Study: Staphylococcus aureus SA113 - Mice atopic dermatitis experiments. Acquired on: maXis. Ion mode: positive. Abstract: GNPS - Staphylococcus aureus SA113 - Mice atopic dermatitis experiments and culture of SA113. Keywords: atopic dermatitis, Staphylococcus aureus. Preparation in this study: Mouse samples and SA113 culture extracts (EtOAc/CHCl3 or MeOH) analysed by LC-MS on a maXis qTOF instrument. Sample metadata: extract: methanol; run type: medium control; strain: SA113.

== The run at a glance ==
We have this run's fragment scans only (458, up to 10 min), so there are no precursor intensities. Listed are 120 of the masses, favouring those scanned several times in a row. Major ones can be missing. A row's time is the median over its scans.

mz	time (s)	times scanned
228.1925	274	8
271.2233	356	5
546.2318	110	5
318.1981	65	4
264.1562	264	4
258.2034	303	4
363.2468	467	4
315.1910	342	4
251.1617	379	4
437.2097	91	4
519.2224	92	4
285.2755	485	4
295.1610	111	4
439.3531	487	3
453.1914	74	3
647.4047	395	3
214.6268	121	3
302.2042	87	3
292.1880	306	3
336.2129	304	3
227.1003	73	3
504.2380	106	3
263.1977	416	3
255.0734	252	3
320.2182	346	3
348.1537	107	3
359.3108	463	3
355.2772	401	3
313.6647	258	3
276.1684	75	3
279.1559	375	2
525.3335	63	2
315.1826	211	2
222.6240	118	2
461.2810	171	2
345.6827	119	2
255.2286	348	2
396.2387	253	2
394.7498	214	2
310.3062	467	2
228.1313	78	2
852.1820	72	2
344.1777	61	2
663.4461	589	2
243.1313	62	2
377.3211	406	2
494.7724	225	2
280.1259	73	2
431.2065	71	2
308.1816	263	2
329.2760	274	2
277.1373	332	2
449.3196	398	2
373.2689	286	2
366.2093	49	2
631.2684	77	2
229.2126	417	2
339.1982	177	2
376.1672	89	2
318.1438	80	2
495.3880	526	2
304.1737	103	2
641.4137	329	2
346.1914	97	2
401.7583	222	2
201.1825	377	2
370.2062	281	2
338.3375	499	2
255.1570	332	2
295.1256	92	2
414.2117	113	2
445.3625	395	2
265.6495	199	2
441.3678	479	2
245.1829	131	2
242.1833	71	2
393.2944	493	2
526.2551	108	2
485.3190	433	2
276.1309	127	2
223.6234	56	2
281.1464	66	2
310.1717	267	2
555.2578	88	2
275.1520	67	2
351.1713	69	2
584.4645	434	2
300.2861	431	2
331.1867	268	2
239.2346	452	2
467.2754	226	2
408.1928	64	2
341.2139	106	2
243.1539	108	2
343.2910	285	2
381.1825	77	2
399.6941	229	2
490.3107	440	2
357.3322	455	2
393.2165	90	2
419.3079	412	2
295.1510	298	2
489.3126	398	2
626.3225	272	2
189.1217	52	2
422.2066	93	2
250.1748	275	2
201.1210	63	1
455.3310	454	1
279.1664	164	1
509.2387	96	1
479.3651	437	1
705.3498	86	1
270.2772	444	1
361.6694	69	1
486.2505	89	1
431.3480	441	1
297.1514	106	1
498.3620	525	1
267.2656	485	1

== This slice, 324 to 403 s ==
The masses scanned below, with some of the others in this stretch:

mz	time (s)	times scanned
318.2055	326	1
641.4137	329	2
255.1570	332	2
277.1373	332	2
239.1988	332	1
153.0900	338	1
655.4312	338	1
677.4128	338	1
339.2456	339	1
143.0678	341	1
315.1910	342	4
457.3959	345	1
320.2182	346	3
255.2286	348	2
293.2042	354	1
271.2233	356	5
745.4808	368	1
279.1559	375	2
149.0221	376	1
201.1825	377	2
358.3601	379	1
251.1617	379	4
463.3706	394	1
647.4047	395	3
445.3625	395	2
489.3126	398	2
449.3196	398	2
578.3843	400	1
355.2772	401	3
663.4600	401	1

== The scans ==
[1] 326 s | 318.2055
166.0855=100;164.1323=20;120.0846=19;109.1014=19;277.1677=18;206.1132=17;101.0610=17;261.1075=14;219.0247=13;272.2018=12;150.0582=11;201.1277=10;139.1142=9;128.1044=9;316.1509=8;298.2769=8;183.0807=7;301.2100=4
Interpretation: Composition C19H28NO3+; not identified further. (p = 0.94).
Fragment ions: 101.0610 = C5H9O2+ | 109.1014 = C8H13+ | 166.0855 = C9H12NO2+ | 201.1277 = C14H17O+ | 272.2018 = C18H26NO+

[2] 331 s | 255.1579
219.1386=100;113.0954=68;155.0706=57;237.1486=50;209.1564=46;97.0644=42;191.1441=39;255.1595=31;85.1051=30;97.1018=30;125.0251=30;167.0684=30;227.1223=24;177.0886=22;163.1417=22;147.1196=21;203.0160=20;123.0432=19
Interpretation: Composition C14H23O4+; not identified further. (p = 0.90).
Fragment ions: 97.0644 = C6H9O+ | 97.1018 = C7H13+ | 113.0954 = C7H13O+ | 123.0432 = C7H7O2+ | 125.0251 = C6H5O3+ | 155.0706 = C8H11O3+ | 191.1441 = C13H19O+ | 219.1386 = C14H19O2+ | 237.1486 = C14H21O3+ | 255.1595 = C14H23O4+ precursor
Ranked candidates for C14H22O4 [M+H]+: merulin A, CC1(C)CCC(=O)C2(C)OOC3CC12CCC3O: 12% | Merulinol A, CC1(C)CCC(=O)C2(C)OC3(O)CCC12CC3O: 10% | other: 78%

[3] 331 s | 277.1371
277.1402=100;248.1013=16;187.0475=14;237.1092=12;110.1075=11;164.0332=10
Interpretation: Ion formula probably C14H22NaO4+. Another ion of the same compound would help confirm this.

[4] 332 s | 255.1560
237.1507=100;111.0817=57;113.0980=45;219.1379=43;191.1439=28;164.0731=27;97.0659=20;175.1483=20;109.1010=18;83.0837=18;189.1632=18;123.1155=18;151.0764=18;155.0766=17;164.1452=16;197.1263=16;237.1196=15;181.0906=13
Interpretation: Ion formula probably C14H23O4+. A better scan would help confirm this. (p = 0.89).
Fragment ions: 97.0659 = C6H9O+ | 109.1010 = C8H13+ | 111.0817 = C7H11O+ | 113.0980 = C7H13O+ | 123.1155 = C9H15+ | 151.0764 = C9H11O2+ | 175.1483 = C13H19+ | 191.1439 = C13H19O+ | 219.1379 = C14H19O2+ | 237.1507 = C14H21O3+
Ranked candidates for C14H22O4 [M+H]+: merulin A, CC1(C)CCC(=O)C2(C)OOC3CC12CCC3O: 9% | Merulinol A, CC1(C)CCC(=O)C2(C)OC3(O)CCC12CC3O: 8% | other: 83%

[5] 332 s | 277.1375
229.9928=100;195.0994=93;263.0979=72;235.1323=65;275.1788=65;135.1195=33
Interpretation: Ion formula probably C14H22NaO4+. Another ion of the same compound would help confirm this.

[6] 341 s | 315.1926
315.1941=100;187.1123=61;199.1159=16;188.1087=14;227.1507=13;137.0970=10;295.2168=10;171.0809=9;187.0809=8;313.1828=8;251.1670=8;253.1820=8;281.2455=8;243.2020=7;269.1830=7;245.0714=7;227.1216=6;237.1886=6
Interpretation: Likely formula C20H26O3 ([M+H]+, ion C20H27O3+).

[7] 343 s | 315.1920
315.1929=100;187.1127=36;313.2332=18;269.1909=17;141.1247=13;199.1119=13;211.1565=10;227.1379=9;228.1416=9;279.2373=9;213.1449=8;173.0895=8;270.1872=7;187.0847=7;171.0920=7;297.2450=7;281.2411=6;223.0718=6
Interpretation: Tentatively CC(C)c1ccc2c(c1)C(=O)CC1C(C)(C(=O)O)CCCC21C or a related isomer (C20H26O3, [M+H]+).

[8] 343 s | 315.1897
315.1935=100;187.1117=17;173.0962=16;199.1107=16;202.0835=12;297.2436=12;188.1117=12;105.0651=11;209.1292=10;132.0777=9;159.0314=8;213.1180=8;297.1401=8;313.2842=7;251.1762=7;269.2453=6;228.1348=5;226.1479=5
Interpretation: Ion formula probably C20H27O3+. A better scan would help confirm this.

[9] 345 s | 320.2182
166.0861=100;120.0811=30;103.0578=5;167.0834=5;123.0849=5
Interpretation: Formula candidates: C19H30NO3+, score 0.37.

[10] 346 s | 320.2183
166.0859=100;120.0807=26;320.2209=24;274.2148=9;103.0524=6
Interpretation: [M+H]+ of C19H29NO3, probably Phe-C10:0, CCCCCCCCCC(=O)NC(Cc1ccccc1)C(=O)O. (p = 0.75). Likely class: Carboxylic acids and derivatives.
Fragment ions: 120.0807 = C8H10N+ phenylalanine immonium | 166.0859 = C9H12NO2+ (piece *NC(Cc1ccccc1)C(=O)O) | 274.2148 = C18H28NO+ | 320.2209 = C19H30NO3+ precursor
Ranked candidates for C19H29NO3 [M+H]+: Phe-C10:0, CCCCCCCCCC(=O)NC(Cc1ccccc1)C(=O)O: 75% | other: 25%

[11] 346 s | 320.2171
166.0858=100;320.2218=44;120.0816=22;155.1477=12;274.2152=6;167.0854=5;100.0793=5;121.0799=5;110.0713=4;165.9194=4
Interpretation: [M+H]+ of C19H29NO3, probably Phe-C10:0, CCCCCCCCCC(=O)NC(Cc1ccccc1)C(=O)O. (p = 0.72). Likely class: Carboxylic acids and derivatives. A better scan would help confirm this.
Fragment ions: 120.0816 = C8H10N+ phenylalanine immonium | 166.0858 = C9H12NO2+ (piece *NC(Cc1ccccc1)C(=O)O) | 167.0854 = C13H11+ | 274.2152 = C18H28NO+ | 320.2218 = C19H30NO3+ precursor
Ranked candidates for C19H29NO3 [M+H]+: Phe-C10:0, CCCCCCCCCC(=O)NC(Cc1ccccc1)C(=O)O: 72% | other: 28%

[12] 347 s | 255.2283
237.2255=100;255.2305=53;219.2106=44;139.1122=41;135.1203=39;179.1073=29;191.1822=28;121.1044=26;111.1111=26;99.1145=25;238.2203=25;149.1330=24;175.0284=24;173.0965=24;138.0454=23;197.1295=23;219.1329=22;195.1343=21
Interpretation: Ion formula probably C16H31O2+. Some main peaks are unassigned, so the spectrum may be mixed.

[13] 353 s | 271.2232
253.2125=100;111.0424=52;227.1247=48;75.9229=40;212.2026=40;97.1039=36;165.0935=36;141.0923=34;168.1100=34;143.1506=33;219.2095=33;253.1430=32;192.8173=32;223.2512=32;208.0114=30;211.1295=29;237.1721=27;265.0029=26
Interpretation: Ion formula probably C16H31O3+. A better scan would help confirm this.

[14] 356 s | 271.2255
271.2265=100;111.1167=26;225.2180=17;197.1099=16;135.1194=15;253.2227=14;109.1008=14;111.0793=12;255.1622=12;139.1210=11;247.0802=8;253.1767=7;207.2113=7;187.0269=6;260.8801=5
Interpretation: Ion formula probably C16H31O3+.

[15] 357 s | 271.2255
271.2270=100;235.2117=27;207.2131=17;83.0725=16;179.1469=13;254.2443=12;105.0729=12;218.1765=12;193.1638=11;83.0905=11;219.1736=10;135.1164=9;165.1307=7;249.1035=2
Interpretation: Ion formula probably C16H31O3+. A better scan would help confirm this.

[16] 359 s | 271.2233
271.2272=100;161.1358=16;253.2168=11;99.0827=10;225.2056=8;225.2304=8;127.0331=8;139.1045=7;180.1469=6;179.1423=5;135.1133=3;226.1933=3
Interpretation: Ion formula probably C16H31O3+. A better scan would help confirm this.

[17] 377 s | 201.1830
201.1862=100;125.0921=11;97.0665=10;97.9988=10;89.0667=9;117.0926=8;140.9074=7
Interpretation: Likely formula C12H24O2 ([M+H]+, ion C12H25O2+).

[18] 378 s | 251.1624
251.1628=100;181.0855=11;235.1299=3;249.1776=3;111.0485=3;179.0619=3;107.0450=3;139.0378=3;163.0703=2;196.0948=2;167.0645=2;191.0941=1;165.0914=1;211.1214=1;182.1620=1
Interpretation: Ion formula probably C15H23O3+.

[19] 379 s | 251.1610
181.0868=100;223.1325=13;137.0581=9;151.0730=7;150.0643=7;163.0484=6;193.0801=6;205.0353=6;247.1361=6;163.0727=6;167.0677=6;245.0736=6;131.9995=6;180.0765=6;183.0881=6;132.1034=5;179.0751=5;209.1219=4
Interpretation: Mass differences fit C2H4 to 223.1325. Fragments with one fitting formula: 132.1034 C6H14NO2+.

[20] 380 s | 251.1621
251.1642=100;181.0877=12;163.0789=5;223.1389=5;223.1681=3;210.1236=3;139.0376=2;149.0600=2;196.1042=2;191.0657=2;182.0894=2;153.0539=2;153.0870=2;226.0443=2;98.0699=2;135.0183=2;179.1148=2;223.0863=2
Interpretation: Ion formula probably C15H23O3+.

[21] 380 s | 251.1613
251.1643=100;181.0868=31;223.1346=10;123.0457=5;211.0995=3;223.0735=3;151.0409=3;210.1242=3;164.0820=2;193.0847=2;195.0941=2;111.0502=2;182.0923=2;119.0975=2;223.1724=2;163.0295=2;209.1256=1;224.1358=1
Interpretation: Formula candidates: C15H23O3+, score 0.67. Top candidate: [M+H]+ of C15H22O3. If C15H23O3+: assigned ions: 223.1346 C13H19O3+, 193.0847 C11H13O3+, 181.0868 C10H13O3+, 151.0409 C8H7O3+, 123.0457 C7H7O2+.

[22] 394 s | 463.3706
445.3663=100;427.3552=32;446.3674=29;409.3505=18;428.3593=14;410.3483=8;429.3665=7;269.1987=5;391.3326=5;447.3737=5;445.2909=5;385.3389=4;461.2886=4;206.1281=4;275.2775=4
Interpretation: Mass differences fit H2O to 445.3663, 2 H2O to 427.3552.

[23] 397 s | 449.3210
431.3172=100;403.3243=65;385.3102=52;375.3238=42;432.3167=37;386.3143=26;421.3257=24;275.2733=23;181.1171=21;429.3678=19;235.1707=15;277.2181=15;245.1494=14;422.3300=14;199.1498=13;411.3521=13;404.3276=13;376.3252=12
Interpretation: Mass differences fit H2O to 431.3172, CH2O2 + H2O to 385.3102, C2H2O3 to 375.3238.

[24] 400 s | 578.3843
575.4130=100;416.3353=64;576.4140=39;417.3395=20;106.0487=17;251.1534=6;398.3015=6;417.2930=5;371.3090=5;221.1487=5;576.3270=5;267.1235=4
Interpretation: Mass differences fit C6H10O5 to 416.3353. Fragments with one fitting formula: 106.0487 C3H8NO3+.

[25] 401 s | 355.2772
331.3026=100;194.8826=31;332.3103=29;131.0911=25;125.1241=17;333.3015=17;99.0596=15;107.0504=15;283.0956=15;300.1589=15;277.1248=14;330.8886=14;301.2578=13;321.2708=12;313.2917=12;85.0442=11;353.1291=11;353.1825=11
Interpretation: Ion formula probably C19H40NaO4+. Another ion of the same compound would help confirm this.

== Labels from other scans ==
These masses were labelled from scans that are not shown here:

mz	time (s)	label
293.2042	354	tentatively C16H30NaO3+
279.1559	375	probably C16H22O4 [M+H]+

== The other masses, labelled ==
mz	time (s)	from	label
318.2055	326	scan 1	C19H28NO3+
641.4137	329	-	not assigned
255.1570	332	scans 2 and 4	C14H23O4+
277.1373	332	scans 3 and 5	tentatively C14H22NaO4+
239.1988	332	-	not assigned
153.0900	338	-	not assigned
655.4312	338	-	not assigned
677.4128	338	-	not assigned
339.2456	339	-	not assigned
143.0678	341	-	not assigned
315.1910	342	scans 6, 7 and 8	tentatively CC(C)c1ccc2c(c1)C(=O)CC1C(C)(C(=O)O)CCCC21C or an isomer, C20H26O3 [M+H]+
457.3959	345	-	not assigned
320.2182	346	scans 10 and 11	likely Phe-C10:0, C19H29NO3 [M+H]+
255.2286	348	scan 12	tentatively C16H31O2+ (the spectrum may be mixed)
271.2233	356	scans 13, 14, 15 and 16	tentatively C16H31O3+
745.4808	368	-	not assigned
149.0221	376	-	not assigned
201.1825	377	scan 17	probably C12H24O2 [M+H]+
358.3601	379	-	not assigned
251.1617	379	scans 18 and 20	tentatively C15H23O3+
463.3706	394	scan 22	not assigned
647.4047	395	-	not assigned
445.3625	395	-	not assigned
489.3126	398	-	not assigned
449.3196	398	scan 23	not assigned
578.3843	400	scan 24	not assigned
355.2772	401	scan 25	tentatively C19H40NaO4+
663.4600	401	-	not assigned